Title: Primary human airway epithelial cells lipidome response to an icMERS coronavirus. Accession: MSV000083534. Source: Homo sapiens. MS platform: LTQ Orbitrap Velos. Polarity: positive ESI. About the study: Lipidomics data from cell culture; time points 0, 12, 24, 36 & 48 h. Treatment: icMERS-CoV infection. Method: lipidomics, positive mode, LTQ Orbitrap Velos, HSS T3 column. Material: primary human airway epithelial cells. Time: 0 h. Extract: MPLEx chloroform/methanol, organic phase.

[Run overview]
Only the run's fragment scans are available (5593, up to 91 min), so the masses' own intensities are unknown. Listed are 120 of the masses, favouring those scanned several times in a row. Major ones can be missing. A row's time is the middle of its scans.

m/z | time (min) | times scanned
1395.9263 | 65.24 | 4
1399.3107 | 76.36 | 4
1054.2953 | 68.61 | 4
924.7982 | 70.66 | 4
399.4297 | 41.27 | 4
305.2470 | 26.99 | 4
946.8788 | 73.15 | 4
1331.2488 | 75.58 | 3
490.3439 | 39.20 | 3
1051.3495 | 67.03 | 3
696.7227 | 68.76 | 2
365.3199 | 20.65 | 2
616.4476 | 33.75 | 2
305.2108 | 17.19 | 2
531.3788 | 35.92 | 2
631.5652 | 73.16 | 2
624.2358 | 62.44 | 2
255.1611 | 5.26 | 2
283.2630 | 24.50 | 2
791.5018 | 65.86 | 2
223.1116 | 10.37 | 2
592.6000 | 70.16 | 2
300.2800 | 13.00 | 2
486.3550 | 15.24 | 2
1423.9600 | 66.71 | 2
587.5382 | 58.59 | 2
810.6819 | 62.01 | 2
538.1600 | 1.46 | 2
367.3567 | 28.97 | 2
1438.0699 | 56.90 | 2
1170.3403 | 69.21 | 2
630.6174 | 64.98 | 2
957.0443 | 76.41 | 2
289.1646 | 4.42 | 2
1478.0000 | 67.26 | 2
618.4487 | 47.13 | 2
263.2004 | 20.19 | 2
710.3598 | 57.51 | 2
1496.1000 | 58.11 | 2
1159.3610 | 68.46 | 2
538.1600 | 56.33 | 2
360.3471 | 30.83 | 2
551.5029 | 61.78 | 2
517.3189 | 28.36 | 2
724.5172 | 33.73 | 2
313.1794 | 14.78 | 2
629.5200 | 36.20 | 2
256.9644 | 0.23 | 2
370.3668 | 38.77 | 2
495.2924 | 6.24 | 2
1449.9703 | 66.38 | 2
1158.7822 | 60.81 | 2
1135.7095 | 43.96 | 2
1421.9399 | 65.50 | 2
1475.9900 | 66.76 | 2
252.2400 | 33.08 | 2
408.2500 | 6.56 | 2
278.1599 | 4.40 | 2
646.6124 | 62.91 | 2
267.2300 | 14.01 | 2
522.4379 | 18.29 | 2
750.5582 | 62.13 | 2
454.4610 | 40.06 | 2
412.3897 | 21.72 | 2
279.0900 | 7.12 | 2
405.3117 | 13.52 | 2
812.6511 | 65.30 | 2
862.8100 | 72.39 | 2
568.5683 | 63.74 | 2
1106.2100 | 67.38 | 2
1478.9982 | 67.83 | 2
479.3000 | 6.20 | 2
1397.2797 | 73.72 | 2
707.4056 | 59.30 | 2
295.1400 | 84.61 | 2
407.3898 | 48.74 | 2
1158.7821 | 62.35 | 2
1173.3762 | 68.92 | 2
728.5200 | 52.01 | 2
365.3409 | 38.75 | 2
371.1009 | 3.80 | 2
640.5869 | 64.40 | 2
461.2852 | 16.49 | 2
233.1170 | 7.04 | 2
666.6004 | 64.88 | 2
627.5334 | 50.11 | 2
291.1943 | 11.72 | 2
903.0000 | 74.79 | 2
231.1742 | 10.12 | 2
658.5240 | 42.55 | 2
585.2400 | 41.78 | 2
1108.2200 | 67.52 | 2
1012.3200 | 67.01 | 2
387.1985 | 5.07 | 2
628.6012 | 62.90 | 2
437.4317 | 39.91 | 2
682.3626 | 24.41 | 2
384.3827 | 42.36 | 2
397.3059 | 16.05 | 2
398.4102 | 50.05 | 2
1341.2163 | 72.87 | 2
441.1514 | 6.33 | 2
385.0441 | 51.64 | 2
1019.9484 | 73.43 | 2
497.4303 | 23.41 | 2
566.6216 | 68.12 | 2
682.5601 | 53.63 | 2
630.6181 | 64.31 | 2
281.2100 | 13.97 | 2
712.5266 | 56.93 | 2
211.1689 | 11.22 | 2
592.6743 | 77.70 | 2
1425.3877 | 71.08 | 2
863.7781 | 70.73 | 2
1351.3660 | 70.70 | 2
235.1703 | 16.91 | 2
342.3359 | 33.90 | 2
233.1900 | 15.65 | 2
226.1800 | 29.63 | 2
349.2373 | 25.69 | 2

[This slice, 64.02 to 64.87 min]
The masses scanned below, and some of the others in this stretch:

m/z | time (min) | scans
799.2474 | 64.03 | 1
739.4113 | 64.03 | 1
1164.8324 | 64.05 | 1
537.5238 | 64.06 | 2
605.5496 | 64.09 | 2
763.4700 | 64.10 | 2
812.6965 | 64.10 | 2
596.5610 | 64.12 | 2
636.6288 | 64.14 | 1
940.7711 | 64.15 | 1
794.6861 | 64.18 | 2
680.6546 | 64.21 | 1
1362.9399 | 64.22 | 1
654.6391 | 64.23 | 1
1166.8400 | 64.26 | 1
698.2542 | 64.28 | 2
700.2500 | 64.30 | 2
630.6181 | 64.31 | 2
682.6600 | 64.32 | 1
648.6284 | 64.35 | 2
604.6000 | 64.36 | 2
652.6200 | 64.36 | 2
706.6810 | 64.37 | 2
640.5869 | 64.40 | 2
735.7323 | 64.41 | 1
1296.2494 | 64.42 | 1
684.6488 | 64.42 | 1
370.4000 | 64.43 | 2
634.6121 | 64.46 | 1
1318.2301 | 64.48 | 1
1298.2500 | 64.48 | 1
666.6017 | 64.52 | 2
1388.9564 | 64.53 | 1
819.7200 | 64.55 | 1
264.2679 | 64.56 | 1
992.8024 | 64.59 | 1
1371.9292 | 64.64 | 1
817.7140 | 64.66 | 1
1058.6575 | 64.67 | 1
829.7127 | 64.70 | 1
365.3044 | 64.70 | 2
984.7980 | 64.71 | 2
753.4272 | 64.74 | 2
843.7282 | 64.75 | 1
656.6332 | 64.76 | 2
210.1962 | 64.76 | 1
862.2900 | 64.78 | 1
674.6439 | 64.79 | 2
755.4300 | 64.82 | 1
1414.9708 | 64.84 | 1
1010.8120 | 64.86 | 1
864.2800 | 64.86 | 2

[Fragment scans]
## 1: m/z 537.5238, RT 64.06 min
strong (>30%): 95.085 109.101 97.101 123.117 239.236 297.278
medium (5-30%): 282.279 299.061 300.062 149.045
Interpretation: Fragments with one fitting formula: 123.117 C9H15+, 109.101 C8H13+, 97.101 C7H13+, 95.085 C7H11+.

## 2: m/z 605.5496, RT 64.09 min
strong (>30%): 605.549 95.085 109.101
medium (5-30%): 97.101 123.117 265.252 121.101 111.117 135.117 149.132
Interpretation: Ion C39H73O4+, likely [M+H-H2O]+ of C39H74O5; structure open. (p = 0.95).
Peaks: 605.549 C39H73O4+ precursor; 265.252 C18H33O+; 149.132 C11H17+; 135.117 C10H15+; 123.117 C9H15+; 121.101 C9H13+; 111.117 C8H15+; 109.101 C8H13+; 97.101 C7H13+; 95.085 C7H11+

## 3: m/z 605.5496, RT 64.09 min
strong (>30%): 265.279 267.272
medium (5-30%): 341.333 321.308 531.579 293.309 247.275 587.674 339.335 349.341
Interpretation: Ion formula C39H73O4+; adduct and structure open. This scan alone may not settle the call.

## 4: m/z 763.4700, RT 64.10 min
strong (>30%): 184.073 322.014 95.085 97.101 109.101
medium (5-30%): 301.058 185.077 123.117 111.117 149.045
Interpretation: Fragments with one fitting formula: 123.117 C9H15+, 111.117 C8H15+, 109.101 C8H13+, 97.101 C7H13+, 95.085 C7H11+.

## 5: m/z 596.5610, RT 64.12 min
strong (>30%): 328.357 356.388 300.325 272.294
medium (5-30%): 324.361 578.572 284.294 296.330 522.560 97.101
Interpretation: Tentative composition C37H74NO4+. (p = 0.77).
Peaks: 522.560 C35H72NO+ loss of C2H2O3; 356.388 C23H50NO+; 328.357 C21H46NO+; 324.361 C22H46N+; 300.325 C19H42NO+; 296.330 C20H42N+; 284.294 C18H38NO+; 272.294 C17H38NO+; 97.101 C7H13+

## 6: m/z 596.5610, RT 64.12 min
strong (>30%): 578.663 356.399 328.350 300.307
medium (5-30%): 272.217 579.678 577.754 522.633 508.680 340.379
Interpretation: Tentative composition C37H74NO4+. This scan alone may not settle the call.

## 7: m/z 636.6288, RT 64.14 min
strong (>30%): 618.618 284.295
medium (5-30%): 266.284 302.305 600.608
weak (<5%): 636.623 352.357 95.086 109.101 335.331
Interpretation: A weak lead: Cer 41:1;O2, C41H81NO3, [M+H]+. (p = 0.55).
Peaks: 636.623 C41H82NO3+ precursor; 618.618 C41H80NO2+ loss of H2O; 600.608 C41H78NO+ loss of 2 H2O; 302.305 C18H40NO2+; 284.295 C18H38NO+; 266.284 C18H36N+

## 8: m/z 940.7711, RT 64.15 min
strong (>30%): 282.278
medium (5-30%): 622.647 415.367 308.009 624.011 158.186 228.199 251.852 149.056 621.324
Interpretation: Tentative composition C55H107NO8P+. (p = 0.75).
Peaks: 622.647 C41H84NO2+; 282.278 C18H36NO+
Candidates for C55H106NO8P [M+H]+, with the chance of each: 0.11 CCCCCCCCC=CCCCCCCCCCCC=COCC(COP(=O)(O)OCCNC(=O)CCCCCCCCCCCCCCC)OC(=O)CCCCCCCCCCC; 0.06 CCCCCC=CCC=CCCCCCCCCOCC(COP(=O)(O)OCCNC(=O)CCCCCCCCCCCCCCC)OC(=O)CCCCCCCCCCCCCCC; 0.06 CCCCCCCCC=CCCCCCCCCC=COCC(COP(=O)(O)OCCNC(=O)CCCCCCCCCCCCCCC)OC(=O)CCCCCCCCCCCCC; 0.05 CCCCCCCCC=CCCCCCCC=COCC(COP(=O)(O)OCCNC(=O)CCCCCCCCCCCCCCC)OC(=O)CCCCCCCCCCCCCCC; 0.05 CCCCC=CCCCCCCCCCCC=COCC(COP(=O)(O)OCCNC(=O)CCCCCCCCCCCCCCC)OC(=O)CCCCCCCCCCCCCCC; 0.67 something else

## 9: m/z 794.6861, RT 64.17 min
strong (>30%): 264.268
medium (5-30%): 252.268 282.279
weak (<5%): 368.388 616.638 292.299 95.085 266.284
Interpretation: Ion C48H92NO7+, likely [M+H-H2O]+ of C48H93NO8; structure open. (p = 0.98).
Peaks: 282.279 C18H36NO+; 264.268 C18H34N+; 252.268 C17H34N+

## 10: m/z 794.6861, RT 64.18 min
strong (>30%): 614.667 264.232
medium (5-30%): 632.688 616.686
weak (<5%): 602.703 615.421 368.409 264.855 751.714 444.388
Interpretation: Ion formula C48H92NO7+; adduct and structure open. This scan alone may not settle the call.

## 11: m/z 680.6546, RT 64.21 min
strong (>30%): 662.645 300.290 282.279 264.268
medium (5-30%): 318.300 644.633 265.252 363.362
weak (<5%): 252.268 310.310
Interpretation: A weak lead: Cer 43:1;O3, C43H85NO4, [M+H]+. (p = 0.53).
Peaks: 662.645 C43H84NO3+ loss of H2O; 644.633 C43H82NO2+ loss of 2 H2O; 363.362 C25H47O+; 318.300 C18H40NO3+; 300.290 C18H38NO2+; 282.279 C18H36NO+; 265.252 C18H33O+; 264.268 C18H34N+; 252.268 C17H34N+

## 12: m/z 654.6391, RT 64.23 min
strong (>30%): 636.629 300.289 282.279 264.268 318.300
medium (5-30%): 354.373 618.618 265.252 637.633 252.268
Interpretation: Likely the lipid Cer 41:0;O3 (C41H83NO4, [M+H]+). (p = 0.78).
Peaks: 636.629 C41H82NO3+ loss of H2O; 618.618 C41H80NO2+ loss of 2 H2O; 354.373 C23H48NO+; 318.300 C18H40NO3+; 300.289 C18H38NO2+; 282.279 C18H36NO+; 265.252 C18H33O+; 264.268 C18H34N+; 252.268 C17H34N+

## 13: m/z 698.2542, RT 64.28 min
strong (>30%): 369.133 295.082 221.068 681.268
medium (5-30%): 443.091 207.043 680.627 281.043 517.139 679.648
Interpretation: Likely siloxane background ion. This scan alone may not settle the call. (p = 0.93)

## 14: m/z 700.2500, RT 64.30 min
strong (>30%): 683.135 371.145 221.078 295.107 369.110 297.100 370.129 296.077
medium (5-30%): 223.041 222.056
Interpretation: Likely siloxane background ion. This scan alone may not settle the call. (p = 0.93)

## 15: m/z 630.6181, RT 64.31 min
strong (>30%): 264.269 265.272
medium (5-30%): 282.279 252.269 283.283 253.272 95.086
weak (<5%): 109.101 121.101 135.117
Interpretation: The fragments point to ceramide: Cer 18:1;O2/24:1, C42H81NO3, [M+H-H2O]+.
Peaks: 282.279 C18H36NO+; 264.269 C18H34N+; 252.269 C17H34N+; 95.086 C7H11+

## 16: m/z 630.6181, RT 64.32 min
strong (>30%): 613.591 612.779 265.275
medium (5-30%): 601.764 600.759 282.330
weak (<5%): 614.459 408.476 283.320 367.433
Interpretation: Tentative composition C42H80NO2+.

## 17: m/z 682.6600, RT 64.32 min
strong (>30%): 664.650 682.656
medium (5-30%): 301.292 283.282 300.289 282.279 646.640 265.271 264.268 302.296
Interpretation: Tentative composition C43H86NO4+. The selected precursor is its M+2 isotope peak.

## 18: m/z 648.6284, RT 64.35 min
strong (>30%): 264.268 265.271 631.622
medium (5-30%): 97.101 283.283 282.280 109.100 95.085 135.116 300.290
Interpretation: Level 3: Cer 18:1;O2/24:1 | C42H81NO3 | [M+H]+. Double-bond positions are not determined.
Peaks: 300.290 C18H38NO2+; 282.280 C18H36NO+; 264.268 C18H34N+; 135.116 C10H15+; 109.100 C8H13+; 97.101 C7H13+; 95.085 C7H11+

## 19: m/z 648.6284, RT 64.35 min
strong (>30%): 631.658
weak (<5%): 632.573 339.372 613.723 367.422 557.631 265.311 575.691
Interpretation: Ion formula C42H82NO3+; adduct and structure open. This scan alone may not settle the call. Much of the strong signal is not assigned to this ion.

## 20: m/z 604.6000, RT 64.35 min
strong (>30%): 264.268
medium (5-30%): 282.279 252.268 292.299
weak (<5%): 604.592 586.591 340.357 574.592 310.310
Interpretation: [M+H-H2O]+ of Cer 18:1;O2/22:0, C40H79NO3 (rule-based lipid annotation). Double-bond positions are not determined.
Peaks: 292.299 C20H38N+; 282.279 C18H36NO+; 264.268 C18H34N+; 252.268 C17H34N+

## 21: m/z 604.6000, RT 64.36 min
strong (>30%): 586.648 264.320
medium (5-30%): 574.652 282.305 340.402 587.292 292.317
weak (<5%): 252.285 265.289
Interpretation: Ion formula C40H78NO2+; adduct and structure open. This scan alone may not settle the call. Much of the strong signal is not assigned to this ion.

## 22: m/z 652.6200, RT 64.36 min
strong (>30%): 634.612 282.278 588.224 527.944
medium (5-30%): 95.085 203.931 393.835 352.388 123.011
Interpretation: Tentative composition C41H82NO4+. This scan alone may not settle the call. (p = 0.63).
Peaks: 634.612 C41H80NO3+ loss of H2O; 282.278 C18H36NO+; 95.085 C7H11+

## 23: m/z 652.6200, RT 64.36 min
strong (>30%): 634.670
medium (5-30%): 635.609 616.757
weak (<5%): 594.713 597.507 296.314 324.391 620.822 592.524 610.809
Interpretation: Likely inorganic or metal-containing ion. (p = 0.65)

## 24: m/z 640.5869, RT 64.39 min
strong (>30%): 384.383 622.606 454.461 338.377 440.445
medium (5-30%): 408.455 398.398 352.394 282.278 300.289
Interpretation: Likely the lipid Cer 39:1;O4 (C39H77NO5, [M+H]+). (p = 0.88).
Peaks: 454.461 C29H60NO2+; 440.445 C28H58NO2+; 408.455 C28H58N+; 398.398 C25H52NO2+; 384.383 C24H50NO2+; 352.394 C24H50N+; 338.377 C23H48N+; 300.289 C18H38NO2+; 282.278 C18H36NO+

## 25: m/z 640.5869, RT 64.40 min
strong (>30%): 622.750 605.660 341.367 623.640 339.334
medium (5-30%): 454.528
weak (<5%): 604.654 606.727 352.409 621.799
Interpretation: Ion formula C39H78NO5+; adduct and structure open. This scan alone may not settle the call. Much of the strong signal is not assigned to this ion.

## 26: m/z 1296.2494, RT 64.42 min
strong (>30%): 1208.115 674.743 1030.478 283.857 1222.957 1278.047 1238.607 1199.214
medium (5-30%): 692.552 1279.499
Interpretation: Ion formula C84H163N2O6+; adduct and structure open. Another ion of the same compound would help confirm this. Much of the strong signal is not assigned to this ion.

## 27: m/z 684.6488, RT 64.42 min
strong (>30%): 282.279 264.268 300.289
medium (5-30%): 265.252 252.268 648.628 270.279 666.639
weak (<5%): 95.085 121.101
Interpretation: Ion formula C42H86NO5+; adduct and structure open. (p = 1.00).
Peaks: 666.639 C42H84NO4+ loss of H2O; 648.628 C42H82NO3+ loss of 2 H2O; 300.289 C18H38NO2+; 282.279 C18H36NO+; 270.279 C17H36NO+; 265.252 C18H33O+; 264.268 C18H34N+; 252.268 C17H34N+; 121.101 C9H13+; 95.085 C7H11+

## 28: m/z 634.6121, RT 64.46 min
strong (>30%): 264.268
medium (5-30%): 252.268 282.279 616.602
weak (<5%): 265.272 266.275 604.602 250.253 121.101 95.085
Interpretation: [M+H]+ of Cer 18:1;O2/23:1, C41H79NO3 (rule-based lipid annotation).
Peaks: 616.602 C41H78NO2+ loss of H2O; 282.279 C18H36NO+; 264.268 C18H34N+; 252.268 C17H34N+

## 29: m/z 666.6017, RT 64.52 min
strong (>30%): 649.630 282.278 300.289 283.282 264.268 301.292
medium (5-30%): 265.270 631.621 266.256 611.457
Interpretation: Ion formula C41H80NO5+; adduct and structure open. Much of the strong signal is not assigned to this ion.

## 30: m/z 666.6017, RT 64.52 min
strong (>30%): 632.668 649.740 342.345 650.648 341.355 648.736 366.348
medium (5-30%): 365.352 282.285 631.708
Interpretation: Ion formula C41H80NO5+; adduct and structure open. This scan alone may not settle the call. Much of the strong signal is not assigned to this ion.

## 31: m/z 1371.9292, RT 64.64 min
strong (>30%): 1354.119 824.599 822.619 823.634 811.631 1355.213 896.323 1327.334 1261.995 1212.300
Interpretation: Tentative composition C68H127N10O18+. Much of the strong signal is not assigned to this ion.

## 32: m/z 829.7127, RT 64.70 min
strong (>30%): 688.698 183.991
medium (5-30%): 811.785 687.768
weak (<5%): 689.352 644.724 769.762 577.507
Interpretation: Likely the lipid PE-Cer 46:1;O2 (C48H97N2O6P, [M+H]+). (p = 0.82).
Peaks: 688.698 C46H90NO2+; 183.991 C7H5O4P+•

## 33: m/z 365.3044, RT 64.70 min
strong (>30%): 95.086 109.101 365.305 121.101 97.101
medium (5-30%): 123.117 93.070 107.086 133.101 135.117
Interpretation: A weak lead: MG 20:2, C23H42O4, [M+H-H2O]+. (p = 0.50).
Peaks: 365.305 C23H41O3+ precursor; 135.117 C10H15+; 133.101 C10H13+; 123.117 C9H15+; 121.101 C9H13+; 109.101 C8H13+; 107.086 C8H11+; 97.101 C7H13+; 95.086 C7H11+; 93.070 C7H9+

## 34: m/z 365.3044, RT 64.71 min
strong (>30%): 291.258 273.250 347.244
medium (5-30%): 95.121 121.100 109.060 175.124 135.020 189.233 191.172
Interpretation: Ion formula C23H41O3+; adduct and structure open. This scan alone may not settle the call. Much of the strong signal is not assigned to this ion.

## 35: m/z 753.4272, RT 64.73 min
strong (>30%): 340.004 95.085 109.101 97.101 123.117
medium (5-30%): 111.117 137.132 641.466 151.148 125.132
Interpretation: Fragments with one fitting formula: 151.148 C11H19+, 137.132 C10H17+, 125.132 C9H17+, 123.117 C9H15+, 111.117 C8H15+, 109.101 C8H13+, 97.101 C7H13+, 95.085 C7H11+.

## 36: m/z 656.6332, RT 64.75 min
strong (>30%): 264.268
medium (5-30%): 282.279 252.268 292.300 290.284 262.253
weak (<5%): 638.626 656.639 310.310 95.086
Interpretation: Tentative composition C44H82NO2+. (p = 0.83).
Peaks: 656.639 C44H82NO2+ precursor; 292.300 C20H38N+; 290.284 C20H36N+; 282.279 C18H36NO+; 264.268 C18H34N+; 262.253 C18H32N+; 252.268 C17H34N+

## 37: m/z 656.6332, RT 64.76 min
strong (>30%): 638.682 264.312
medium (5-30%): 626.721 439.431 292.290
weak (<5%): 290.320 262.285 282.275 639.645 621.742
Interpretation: Tentative composition C44H82NO2+. This scan alone may not settle the call. Much of the strong signal is not assigned to this ion.

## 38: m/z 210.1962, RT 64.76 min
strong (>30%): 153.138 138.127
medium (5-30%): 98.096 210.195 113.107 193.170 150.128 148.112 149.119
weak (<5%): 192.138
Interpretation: Ion C12H24N3+, likely [M+H]+ of C12H23N3; structure open. (p = 0.85).
Peaks: 210.195 C12H24N3+ precursor; 193.170 C12H21N2+ loss of NH3; 153.138 C9H17N2+ loss of C3H7N; 150.128 C10H16N+ loss of C2H8N2; 138.127 C9H16N+ loss of C3H8N2; 113.107 C6H13N2+ loss of C6H11N; 98.096 C6H12N+

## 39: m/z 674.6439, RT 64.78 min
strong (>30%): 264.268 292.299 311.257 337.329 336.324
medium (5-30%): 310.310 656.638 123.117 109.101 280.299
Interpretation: Lipid: Cer 44:3;O2 (C44H83NO3, [M+H]+). Only the total of carbons and double bonds is known.
Peaks: 311.257 C19H35O3+; 310.310 C20H40NO+; 292.299 C20H38N+; 280.299 C19H38N+; 264.268 C18H34N+; 123.117 C9H15+; 109.101 C8H13+

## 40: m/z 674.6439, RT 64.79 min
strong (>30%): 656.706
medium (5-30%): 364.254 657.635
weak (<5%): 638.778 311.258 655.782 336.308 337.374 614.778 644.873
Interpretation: Ion formula C44H84NO3+; adduct and structure open. This scan alone may not settle the call.

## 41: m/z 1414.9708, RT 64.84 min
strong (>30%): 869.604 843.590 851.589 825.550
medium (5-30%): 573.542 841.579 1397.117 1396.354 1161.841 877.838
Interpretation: Tentative composition C77H142NO17P2+. This scan alone may not settle the call. Much of the strong signal is not assigned to this ion.

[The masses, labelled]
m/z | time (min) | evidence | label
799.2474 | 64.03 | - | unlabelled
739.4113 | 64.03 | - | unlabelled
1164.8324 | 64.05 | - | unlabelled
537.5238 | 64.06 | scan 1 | unlabelled
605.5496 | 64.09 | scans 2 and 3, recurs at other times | probably C39H74O5 [M+H-H2O]+ (perhaps background, or a peak's tail)
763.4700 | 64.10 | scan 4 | unlabelled
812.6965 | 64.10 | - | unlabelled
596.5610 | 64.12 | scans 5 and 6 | tentatively C37H74NO4+
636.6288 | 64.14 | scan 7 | tentatively Cer 41:1;O2, C41H81NO3 [M+H]+
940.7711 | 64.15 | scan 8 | tentatively C55H107NO8P+
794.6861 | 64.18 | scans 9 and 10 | probably C48H93NO8 [M+H-H2O]+
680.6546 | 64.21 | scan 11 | tentatively Cer 43:1;O3, C43H85NO4 [M+H]+
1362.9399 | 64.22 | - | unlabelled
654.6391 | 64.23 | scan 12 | likely Cer 41:0;O3, C41H83NO4 [M+H]+
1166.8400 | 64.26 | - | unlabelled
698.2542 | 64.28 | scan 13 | probably a siloxane background ion
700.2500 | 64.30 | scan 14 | probably a siloxane background ion
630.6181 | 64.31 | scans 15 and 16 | Cer 18:1;O2/24:1, C42H81NO3 [M+H-H2O]+
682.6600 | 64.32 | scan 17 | perhaps an isotope peak of C43H86NO4+
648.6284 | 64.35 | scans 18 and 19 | Cer 18:1;O2/24:1, C42H81NO3 [M+H]+
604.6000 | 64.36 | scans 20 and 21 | Cer 18:1;O2/22:0, C40H79NO3 [M+H-H2O]+
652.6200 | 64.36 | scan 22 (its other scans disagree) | tentatively C41H82NO4+
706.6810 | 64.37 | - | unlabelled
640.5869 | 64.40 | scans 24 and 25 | likely Cer 39:1;O4, C39H77NO5 [M+H]+
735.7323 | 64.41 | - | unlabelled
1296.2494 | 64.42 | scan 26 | probably C84H163N2O6+ (the spectrum may be mixed)
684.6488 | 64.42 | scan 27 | C42H86NO5+
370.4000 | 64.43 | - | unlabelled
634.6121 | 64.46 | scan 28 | Cer 18:1;O2/23:1, C41H79NO3 [M+H]+
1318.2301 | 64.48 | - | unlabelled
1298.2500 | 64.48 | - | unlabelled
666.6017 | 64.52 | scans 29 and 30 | probably C41H80NO5+ (the spectrum may be mixed)
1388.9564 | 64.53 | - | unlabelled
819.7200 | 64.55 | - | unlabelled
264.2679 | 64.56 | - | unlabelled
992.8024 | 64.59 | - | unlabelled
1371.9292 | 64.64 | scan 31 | tentatively C68H127N10O18+ (the spectrum may be mixed)
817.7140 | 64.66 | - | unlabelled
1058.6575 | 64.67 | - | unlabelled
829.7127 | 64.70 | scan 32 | likely PE-Cer 46:1;O2, C48H97N2O6P [M+H]+
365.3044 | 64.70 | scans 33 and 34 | tentatively MG 20:2, C23H42O4 [M+H-H2O]+
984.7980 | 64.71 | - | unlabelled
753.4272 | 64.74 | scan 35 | unlabelled
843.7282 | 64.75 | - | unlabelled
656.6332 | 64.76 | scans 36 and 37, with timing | probably [M+H-H2O]+ of the molecule that gives 674.6439 (Cer 44:3;O2)
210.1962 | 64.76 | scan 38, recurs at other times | probably C12H23N3 [M+H]+ (perhaps background, or a peak's tail)
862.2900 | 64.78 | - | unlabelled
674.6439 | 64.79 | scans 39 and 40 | Cer 44:3;O2, C44H83NO3 [M+H]+
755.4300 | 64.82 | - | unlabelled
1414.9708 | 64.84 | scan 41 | tentatively C77H142NO17P2+ (the spectrum may be mixed)
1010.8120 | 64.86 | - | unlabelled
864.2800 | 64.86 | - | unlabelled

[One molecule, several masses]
- At 64.79 min, 2 masses probably come from one molecule, Cer 44:3;O2 (C44H83NO3): 674.6439 [M+H]+ and 656.6332 [M+H-H2O]+.